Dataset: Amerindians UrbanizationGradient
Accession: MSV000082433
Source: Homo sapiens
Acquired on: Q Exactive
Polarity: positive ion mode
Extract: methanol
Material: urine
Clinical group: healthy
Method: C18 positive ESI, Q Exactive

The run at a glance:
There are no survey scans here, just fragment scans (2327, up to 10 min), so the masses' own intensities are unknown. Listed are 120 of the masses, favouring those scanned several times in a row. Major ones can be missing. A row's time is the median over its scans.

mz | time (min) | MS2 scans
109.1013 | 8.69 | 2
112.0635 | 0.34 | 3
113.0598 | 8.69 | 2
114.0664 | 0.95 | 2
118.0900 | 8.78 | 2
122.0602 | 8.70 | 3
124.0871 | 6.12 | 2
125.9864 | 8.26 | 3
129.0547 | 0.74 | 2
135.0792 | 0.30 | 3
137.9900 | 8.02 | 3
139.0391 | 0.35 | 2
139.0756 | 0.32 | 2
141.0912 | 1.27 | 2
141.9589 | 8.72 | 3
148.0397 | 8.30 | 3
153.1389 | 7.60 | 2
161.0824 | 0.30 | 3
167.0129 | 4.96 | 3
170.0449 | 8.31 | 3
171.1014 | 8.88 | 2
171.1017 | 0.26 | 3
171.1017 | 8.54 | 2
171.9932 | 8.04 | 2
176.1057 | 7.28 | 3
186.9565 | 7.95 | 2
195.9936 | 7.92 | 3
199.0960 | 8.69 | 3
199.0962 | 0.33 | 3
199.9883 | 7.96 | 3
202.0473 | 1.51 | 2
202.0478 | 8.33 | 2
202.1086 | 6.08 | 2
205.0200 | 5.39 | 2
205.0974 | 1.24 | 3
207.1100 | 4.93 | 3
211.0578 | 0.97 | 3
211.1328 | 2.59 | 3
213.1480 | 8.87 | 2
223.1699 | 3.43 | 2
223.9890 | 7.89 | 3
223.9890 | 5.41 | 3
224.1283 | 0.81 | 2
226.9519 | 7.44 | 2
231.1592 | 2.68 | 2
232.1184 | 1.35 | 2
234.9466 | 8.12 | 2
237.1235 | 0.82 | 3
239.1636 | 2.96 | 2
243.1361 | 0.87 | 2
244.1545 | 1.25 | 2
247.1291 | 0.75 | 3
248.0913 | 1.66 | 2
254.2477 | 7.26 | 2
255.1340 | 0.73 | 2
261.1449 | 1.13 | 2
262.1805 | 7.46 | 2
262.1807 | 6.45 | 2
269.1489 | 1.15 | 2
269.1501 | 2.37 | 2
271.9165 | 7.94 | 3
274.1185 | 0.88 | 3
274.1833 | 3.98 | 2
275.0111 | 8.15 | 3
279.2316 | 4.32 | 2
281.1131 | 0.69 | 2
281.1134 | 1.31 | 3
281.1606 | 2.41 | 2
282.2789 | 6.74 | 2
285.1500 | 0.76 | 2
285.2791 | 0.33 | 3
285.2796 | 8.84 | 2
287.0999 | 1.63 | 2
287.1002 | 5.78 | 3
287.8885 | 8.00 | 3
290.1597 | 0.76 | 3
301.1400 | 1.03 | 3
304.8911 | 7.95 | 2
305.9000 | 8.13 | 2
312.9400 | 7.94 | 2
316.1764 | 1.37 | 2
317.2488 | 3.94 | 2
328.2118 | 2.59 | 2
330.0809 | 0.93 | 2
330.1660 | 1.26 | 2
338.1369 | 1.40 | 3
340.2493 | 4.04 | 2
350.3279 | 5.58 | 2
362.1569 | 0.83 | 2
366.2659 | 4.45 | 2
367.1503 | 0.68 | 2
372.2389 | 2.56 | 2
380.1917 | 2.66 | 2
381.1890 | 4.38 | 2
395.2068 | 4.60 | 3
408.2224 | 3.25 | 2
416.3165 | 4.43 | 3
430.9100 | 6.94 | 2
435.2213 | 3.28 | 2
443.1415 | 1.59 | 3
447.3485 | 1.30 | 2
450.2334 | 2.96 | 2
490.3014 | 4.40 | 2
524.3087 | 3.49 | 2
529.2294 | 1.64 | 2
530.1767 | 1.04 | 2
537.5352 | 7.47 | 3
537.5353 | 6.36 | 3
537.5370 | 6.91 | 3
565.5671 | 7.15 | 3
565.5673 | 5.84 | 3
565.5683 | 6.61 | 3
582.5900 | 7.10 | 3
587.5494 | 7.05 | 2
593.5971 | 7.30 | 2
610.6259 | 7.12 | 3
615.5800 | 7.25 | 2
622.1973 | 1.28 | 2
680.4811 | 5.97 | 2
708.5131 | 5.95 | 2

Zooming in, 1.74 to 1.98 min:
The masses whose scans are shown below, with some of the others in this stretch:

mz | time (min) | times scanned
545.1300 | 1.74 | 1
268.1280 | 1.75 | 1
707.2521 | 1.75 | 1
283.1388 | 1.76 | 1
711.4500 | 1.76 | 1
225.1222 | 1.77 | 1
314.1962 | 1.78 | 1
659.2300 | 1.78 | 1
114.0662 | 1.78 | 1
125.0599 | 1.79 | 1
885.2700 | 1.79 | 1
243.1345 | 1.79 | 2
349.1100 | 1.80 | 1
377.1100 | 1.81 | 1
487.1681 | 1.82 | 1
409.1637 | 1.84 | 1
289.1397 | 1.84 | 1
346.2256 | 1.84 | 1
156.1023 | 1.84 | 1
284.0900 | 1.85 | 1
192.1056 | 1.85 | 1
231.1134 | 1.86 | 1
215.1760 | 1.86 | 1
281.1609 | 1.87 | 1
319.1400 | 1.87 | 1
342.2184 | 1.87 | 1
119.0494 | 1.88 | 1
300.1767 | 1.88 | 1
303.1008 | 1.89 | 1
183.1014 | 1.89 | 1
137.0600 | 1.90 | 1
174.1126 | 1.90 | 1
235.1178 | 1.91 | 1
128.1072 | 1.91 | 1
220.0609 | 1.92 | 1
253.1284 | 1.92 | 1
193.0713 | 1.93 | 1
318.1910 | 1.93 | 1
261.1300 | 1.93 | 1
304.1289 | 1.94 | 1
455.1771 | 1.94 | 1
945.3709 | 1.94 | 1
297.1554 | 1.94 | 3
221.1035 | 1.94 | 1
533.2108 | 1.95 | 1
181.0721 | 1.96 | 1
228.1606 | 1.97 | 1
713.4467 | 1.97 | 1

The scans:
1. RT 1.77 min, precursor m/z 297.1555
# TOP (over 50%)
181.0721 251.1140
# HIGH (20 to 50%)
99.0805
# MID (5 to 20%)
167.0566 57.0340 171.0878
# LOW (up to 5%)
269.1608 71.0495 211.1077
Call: C13H21N4O4+; most likely C13H20N4O4 as [M+H]+. No structure assigned. Estimated probability 0.89. Class: Imidazopyrimidines. A better scan would help confirm this.
Ranked candidates for C13H20N4O4 [M+H]+: 1-(5,6-dihydroxyhexyl)-3,7-dimethylpurine-2,6-dione, Cn1cnc2c1c(=O)n(CCCCC(O)CO)c(=O)n2C, p=0.07 | 1-(4,5-dihydroxyhexyl)-3,7-dimethylpurine-2,6-dione, CC(O)C(O)CCCn1c(=O)c2c(ncn2C)n(C)c1=O, p=0.04 | other, p=0.89
Assigned peaks: 269.1608 C12H21N4O3+ (loss of CO) | 251.1140 C11H15N4O3+ (loss of C2H6O) | 211.1077 C10H15N2O3+ (loss of C3H6N2O) | 181.0721 C7H9N4O2+ | 171.0878 C6H11N4O2+ | 167.0566 C6H7N4O2+ | 99.0805 C6H11O+ | 71.0495 C4H7O+ | 57.0340 C3H5O+

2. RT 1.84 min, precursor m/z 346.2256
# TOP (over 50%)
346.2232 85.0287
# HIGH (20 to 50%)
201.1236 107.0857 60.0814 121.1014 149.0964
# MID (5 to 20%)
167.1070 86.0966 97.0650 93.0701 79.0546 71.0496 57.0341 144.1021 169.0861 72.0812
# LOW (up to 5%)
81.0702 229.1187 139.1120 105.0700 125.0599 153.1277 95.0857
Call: Tentative composition C17H32NO6+. Estimated probability 0.64.
Assigned peaks: 346.2232 C17H32NO6+ precursor | 169.0861 C9H13O3+ | 167.1070 C10H15O2+ | 153.1277 C10H17O+ | 149.0964 C10H13O+ | 144.1021 C7H14NO2+ | 139.1120 C9H15O+ | 125.0599 C7H9O2+ | 121.1014 C9H13+ | 107.0857 C8H11+ | 105.0700 C8H9+ | 97.0650 C6H9O+ | 95.0857 C7H11+ | 93.0701 C7H9+ | 86.0966 C5H12N+ | 85.0287 C4H5O2+ | 81.0702 C6H9+ | 79.0546 C6H7+ | 72.0812 C4H10N+ | 71.0496 C4H7O+ | 60.0814 C3H10N+ | 57.0341 C3H5O+

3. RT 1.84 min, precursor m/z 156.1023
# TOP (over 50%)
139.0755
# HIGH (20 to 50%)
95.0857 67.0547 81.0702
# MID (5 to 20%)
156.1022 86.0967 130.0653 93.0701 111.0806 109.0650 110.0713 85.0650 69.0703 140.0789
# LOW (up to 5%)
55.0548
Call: The ion is C8H14NO2+. Estimated probability 1.00.
Assigned peaks: 156.1022 C8H14NO2+ precursor | 139.0755 C8H11O2+ (loss of NH3) | 111.0806 C7H11O+ (loss of CH3NO) | 109.0650 C7H9O+ (loss of CH5NO) | 95.0857 C7H11+ (loss of CH3NO2) | 93.0701 C7H9+ (loss of CH5NO2) | 85.0650 C5H9O+ (loss of C3H5NO) | 81.0702 C6H9+ (loss of C2H5NO2) | 69.0703 C5H9+ (loss of C3H5NO2) | 67.0547 C5H7+ (loss of C3H7NO2) | 55.0548 C4H7+

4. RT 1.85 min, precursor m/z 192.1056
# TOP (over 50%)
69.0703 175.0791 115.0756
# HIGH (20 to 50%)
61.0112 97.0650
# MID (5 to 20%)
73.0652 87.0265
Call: The ion is C8H18NO2S+. Estimated probability 1.00.
Assigned peaks: 175.0791 C8H15O2S+ (loss of NH3) | 115.0756 C6H11O2+ (loss of C2H7NS) | 97.0650 C6H9O+ | 87.0265 C4H7S+ | 73.0652 C4H9O+ | 69.0703 C5H9+ | 61.0112 C2H5S+

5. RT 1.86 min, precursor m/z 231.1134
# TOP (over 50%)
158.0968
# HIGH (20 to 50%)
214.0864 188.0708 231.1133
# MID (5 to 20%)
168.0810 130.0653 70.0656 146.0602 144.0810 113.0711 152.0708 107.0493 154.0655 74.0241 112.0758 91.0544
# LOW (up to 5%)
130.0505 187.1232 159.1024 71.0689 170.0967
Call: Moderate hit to Tetrahydroharman-3-carboxylic acid, CC1NC(C(=O)O)Cc2c1[nH]c1ccccc21; C13H14N2O2 as [M+H]+. The formula is firmer than the structure. Belongs to Alkaloids and derivatives / Harmala alkaloids.
Assigned peaks: 231.1133 C13H15N2O2+ precursor | 214.0864 C13H12NO2+ (loss of NH3) | 188.0708 C11H10NO2+ (loss of C2H5N) | 187.1232 C12H15N2+ (loss of CO2) | 170.0967 C12H12N+ (loss of CH3NO2) | 168.0810 C12H10N+ (loss of CH5NO2) | 158.0968 C11H12N+ (loss of C2H3NO2) | 154.0655 C11H8N+ (loss of C2H7NO2) | 146.0602 C9H8NO+ (loss of C4H7NO) | 144.0810 C10H10N+ (loss of C3H5NO2) | 130.0653 C9H8N+ | 74.0241 C2H4NO2+

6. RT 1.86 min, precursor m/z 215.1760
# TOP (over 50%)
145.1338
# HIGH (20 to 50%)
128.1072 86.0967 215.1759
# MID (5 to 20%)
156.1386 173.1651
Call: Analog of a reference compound (CCC(=O)NCCCCCNC(C)=O); mass difference +14.0157, +CH2. (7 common, 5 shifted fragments) So [M+H]+ of C11H22N2O2. Most simply one more CH2 (methylated form or homolog), position undetermined.
Assigned peaks: 215.1759 C11H23N2O2+ precursor | 173.1651 C9H21N2O+ (loss of C2H2O) | 156.1386 C9H18NO+ (loss of C2H5NO) | 145.1338 C7H17N2O+ (loss of C4H6O) | 128.1072 C7H14NO+ (loss of C4H9NO) | 86.0967 C5H12N+

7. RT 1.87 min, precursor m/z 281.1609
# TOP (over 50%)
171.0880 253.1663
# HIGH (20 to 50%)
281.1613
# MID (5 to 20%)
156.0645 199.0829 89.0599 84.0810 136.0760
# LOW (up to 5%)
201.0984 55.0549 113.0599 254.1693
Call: Tentative composition C13H21N4O3+. Estimated probability 0.57.
Ranked candidates for C13H20N4O3 [M+H]+: ciclosidomine, O=C([N-]c1c[n+](N2CCOCC2)no1)C1CCCCC1, p=0.22 | other, p=0.78
Assigned peaks: 281.1613 C13H21N4O3+ precursor | 253.1663 C12H21N4O2+ (loss of CO) | 201.0984 C7H13N4O3+ (loss of C6H8) | 199.0829 C7H11N4O3+ (loss of C6H10) | 171.0880 C6H11N4O2+ | 156.0645 C5H8N4O2+• | 136.0760 C8H10NO+ | 113.0599 C6H9O2+ | 84.0810 C5H10N+ | 55.0549 C4H7+

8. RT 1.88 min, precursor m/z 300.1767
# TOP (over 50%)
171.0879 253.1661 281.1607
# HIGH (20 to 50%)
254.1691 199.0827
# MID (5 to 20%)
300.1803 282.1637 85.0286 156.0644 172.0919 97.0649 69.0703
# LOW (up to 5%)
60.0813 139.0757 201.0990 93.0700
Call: Small ions: 85.0286 C4H5O2+, 69.0703 C5H9+. Possible markers: 85.0286 (the acylcarnitine marker). No confident formula. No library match.

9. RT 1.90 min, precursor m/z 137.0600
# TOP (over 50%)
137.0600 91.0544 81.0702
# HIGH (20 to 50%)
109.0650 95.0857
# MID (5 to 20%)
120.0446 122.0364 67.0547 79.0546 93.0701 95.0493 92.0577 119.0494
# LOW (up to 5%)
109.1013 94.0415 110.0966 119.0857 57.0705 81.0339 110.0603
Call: The ion is C8H9O2+. May be an in-source fragment. Estimated probability 1.00.
Assigned peaks: 137.0600 C8H9O2+ precursor | 122.0364 C7H6O2+• | 119.0494 C8H7O+ (loss of H2O) | 109.0650 C7H9O+ (loss of CO) | 95.0493 C6H7O+ (loss of C2H2O) | 93.0701 C7H9+ (loss of CO2) | 91.0544 C7H7+ (loss of CH2O2) | 81.0702 C6H9+ (loss of C2O2) | 81.0339 C5H5O+ (loss of C3H4O) | 79.0546 C6H7+ (loss of C2H2O2) | 67.0547 C5H7+ (loss of C3H2O2)

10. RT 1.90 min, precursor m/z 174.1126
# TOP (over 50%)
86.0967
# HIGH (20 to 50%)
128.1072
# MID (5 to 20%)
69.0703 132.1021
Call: [M+H]+ of C8H15NO3; a weak lead is N-acetyl-l-leucine, CC(=O)NC(CC(C)C)C(=O)O or something close to it. Estimated probability 0.63.
Assigned peaks: 132.1021 C6H14NO2+ (loss of C2H2O) | 128.1072 C7H14NO+ (loss of CH2O2) | 86.0967 C5H12N+ (loss of C3H4O3) | 69.0703 C5H9+

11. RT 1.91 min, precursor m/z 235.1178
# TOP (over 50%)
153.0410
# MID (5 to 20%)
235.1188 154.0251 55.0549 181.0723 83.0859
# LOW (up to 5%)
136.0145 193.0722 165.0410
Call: Tentative composition C10H19O6+. This ion alone may not settle the call. Some main peaks are unassigned, so the spectrum may be mixed.

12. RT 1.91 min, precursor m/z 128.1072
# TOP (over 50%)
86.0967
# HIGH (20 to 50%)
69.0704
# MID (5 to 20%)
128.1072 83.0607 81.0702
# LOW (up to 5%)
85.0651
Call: The ion is C7H14NO+. Estimated probability 1.00.
Ranked candidates: 3-Amino-5-methylhexanoic acid, CC(C)CC(N)CC(=O)O as [M+H-H2O]+, p=0.24 | 4-butylazetidin-2-one, CCCCC1CC(=O)N1 as [M+H]+, p=0.05 | 3-Amino-4-methylhexanoic acid, CCC(C)C(N)CC(=O)O as [M+H-H2O]+, p=0.04 | 4-(2-methylpropyl)azetidin-2-one, CC(C)CC1CC(=O)N1 as [M+H]+, p=0.03 | other, p=0.64
Assigned peaks: 128.1072 C7H14NO+ precursor | 86.0967 C5H12N+ (loss of C2H2O) | 85.0651 C5H9O+ (loss of C2H5N) | 81.0702 C6H9+ (loss of CH5NO) | 69.0704 C5H9+ (loss of C2H5NO)

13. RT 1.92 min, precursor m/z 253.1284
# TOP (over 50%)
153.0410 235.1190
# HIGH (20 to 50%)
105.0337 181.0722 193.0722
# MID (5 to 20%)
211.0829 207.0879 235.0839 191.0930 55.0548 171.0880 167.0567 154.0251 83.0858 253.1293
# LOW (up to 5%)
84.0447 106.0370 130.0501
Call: Precursor loses H2O to 235.1190. Ranked ion formulas (unconfirmed): C11H17N4O3+ 0.51. Top candidate: [M+H]+ of C11H16N4O3. Under C11H17N4O3+: fragment formulas: 235.1190 C11H15N4O2+, 211.0829 C8H11N4O3+, 207.0879 C9H11N4O2+, 193.0722 C8H9N4O2+, 191.0930 C9H11N4O+, 181.0722 C7H9N4O2+, 171.0880 C6H11N4O2+, 167.0567 C6H7N4O2+, 154.0251 C5H4N3O3+, 153.0410 C5H5N4O2+, 130.0501 C5H8NO3+, 105.0337 C7H5O+, 84.0447 C4H6NO+, 83.0858 C6H11+, 55.0548 C4H7+. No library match.

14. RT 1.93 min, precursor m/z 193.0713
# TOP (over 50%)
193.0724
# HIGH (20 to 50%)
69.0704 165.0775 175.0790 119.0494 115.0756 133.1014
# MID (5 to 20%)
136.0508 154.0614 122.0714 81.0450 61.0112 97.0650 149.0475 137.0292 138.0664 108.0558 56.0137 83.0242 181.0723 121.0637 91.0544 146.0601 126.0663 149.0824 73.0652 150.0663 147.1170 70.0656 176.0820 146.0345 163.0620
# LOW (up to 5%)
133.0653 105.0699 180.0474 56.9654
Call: Tentative composition C8H9N4O2+. May be an in-source fragment. Estimated probability 0.87.
Assigned peaks: 193.0724 C8H9N4O2+ precursor | 165.0775 C7H9N4O+ (loss of CO) | 163.0620 C7H7N4O+ (loss of CH2O) | 154.0614 C6H8N3O2+ (loss of C2HN) | 150.0663 C7H8N3O+ (loss of HNCO) | 149.0824 C7H9N4+ (loss of CO2) | 146.0345 C7H4N3O+ (loss of CH5NO) | 138.0664 C6H8N3O+ (loss of C2HNO) | 136.0508 C6H6N3O+ (loss of C2H3NO) | 126.0663 C5H8N3O+ (loss of C3HNO) | 122.0714 C6H8N3+ (loss of C2HNO2) | 121.0637 C6H7N3+• | 108.0558 C5H6N3+ (loss of C3H3NO2) | 97.0650 C6H9O+ (loss of C2N4O) | 83.0242 C3H3N2O+ | 81.0450 C4H5N2+ | 69.0704 C5H9+ | 56.0137 C2H2NO+

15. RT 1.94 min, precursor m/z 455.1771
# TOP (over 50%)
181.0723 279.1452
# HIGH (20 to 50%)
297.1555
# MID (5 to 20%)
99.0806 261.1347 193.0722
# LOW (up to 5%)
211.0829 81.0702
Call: Tentative composition C19H27N4O9+. Estimated probability 0.78.
Assigned peaks: 279.1452 C13H19N4O3+ | 211.0829 C8H11N4O3+ | 193.0722 C8H9N4O2+ | 181.0723 C7H9N4O2+ | 99.0806 C6H11O+ | 81.0702 C6H9+

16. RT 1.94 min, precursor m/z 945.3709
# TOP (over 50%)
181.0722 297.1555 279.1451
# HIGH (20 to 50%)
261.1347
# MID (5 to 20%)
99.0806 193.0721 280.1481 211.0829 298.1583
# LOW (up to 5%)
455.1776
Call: C38H57N8O20+; most likely C19H28N4O10 as [2M+H]+. No structure assigned. This ion alone may not settle the call. Estimated probability 0.84.
Assigned peaks: 211.0829 C8H11N4O3+ | 193.0721 C8H9N4O2+ | 181.0722 C7H9N4O2+ | 99.0806 C6H11O+

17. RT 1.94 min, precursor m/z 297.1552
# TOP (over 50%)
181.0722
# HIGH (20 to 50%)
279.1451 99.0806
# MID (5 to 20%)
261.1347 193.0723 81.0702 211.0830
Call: C13H21N4O4+; most likely C13H20N4O4 as [M+H]+. No structure assigned. Estimated probability 0.98. Class: Imidazopyrimidines.
Ranked candidates for C13H20N4O4 [M+H]+: 1-(5,6-dihydroxyhexyl)-3,7-dimethylpurine-2,6-dione, Cn1cnc2c1c(=O)n(CCCCC(O)CO)c(=O)n2C, p=0.08 | 1-(4,5-dihydroxyhexyl)-3,7-dimethylpurine-2,6-dione, CC(O)C(O)CCCn1c(=O)c2c(ncn2C)n(C)c1=O, p=0.05 | other, p=0.87
Assigned peaks: 279.1451 C13H19N4O3+ (loss of H2O) | 261.1347 C13H17N4O2+ (loss of 2 H2O) | 211.0830 C8H11N4O3+ (loss of C5H10O) | 193.0723 C8H9N4O2+ | 181.0722 C7H9N4O2+ | 99.0806 C6H11O+ | 81.0702 C6H9+

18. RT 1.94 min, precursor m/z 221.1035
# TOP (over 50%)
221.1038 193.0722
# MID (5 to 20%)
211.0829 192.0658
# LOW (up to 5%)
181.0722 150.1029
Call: Tentative composition C10H13N4O2+. Estimated probability 0.90.
Ranked candidates for C10H14N4O3 [M+H-H2O]+: 1-(3-hydroxypropyl)-3,7-dimethylpurine-2,6-dione, Cn1cnc2c1c(=O)n(CCCO)c(=O)n2C, p=0.29 | other, p=0.71
Assigned peaks: 221.1038 C10H13N4O2+ precursor | 193.0722 C8H9N4O2+ (loss of C2H4) | 181.0722 C7H9N4O2+ (loss of C3H4) | 150.1029 C8H12N3+ (loss of C2HNO2)

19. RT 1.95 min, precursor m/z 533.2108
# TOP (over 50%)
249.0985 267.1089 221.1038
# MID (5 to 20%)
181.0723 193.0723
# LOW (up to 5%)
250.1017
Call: Tentative composition C22H29N8O8+. Estimated probability 0.65.
Assigned peaks: 221.1038 C10H13N4O2+ | 193.0723 C8H9N4O2+ | 181.0723 C7H9N4O2+

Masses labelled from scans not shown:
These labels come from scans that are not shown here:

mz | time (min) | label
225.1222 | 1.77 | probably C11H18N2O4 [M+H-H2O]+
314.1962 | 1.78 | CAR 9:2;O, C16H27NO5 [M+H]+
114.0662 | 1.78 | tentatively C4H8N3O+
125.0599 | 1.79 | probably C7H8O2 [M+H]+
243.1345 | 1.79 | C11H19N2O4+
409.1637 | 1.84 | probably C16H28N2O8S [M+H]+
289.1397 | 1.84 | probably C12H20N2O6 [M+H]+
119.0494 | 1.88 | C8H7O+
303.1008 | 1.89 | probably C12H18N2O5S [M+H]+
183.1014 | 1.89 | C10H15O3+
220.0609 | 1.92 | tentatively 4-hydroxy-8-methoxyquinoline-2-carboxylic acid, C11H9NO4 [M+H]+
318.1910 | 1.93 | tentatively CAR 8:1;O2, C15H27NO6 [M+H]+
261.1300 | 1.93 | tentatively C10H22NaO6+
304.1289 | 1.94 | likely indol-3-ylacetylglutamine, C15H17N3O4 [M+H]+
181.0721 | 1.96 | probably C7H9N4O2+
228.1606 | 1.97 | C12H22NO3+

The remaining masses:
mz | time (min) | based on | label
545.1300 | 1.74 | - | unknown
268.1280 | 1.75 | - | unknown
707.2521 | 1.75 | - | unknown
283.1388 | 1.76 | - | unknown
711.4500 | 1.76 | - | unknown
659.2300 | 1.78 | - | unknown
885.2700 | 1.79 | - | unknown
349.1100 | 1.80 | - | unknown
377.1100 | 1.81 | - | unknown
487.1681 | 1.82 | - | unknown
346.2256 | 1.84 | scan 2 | tentatively C17H32NO6+
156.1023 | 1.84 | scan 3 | C8H14NO2+
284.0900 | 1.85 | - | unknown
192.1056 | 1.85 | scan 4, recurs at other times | C8H18NO2S+ (perhaps background, or a peak's tail)
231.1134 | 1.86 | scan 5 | tentatively Tetrahydroharman-3-carboxylic acid or an isomer, C13H14N2O2 [M+H]+
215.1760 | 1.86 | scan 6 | probably C11H22N2O2 [M+H]+
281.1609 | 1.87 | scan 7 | tentatively C13H21N4O3+
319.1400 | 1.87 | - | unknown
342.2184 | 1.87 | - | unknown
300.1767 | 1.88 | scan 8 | unknown
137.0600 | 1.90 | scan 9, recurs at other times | C8H9O2+ (perhaps background, or a peak's tail)
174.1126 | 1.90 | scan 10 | tentatively N-acetyl-l-leucine or an isomer, C8H15NO3 [M+H]+
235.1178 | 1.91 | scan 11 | tentatively C10H19O6+ (the spectrum may be mixed)
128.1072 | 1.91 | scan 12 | C7H14NO+
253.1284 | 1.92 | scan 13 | unknown
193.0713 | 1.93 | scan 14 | tentatively C8H9N4O2+
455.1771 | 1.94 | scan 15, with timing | probably [M+H-H2O]+ of the molecule that gives 945.3709 (C19H28N4O10)
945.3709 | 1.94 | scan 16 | probably C19H28N4O10 [2M+H]+
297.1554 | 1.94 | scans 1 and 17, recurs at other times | probably C13H20N4O4 [M+H]+ (perhaps background, or a peak's tail)
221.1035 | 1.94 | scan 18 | tentatively C10H13N4O2+
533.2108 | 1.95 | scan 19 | tentatively C22H29N8O8+
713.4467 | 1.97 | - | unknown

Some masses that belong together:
- At 1.94 min, 2 masses probably come from one molecule, C19H28N4O10: 945.3709 [2M+H]+ and 455.1771 [M+H-H2O]+.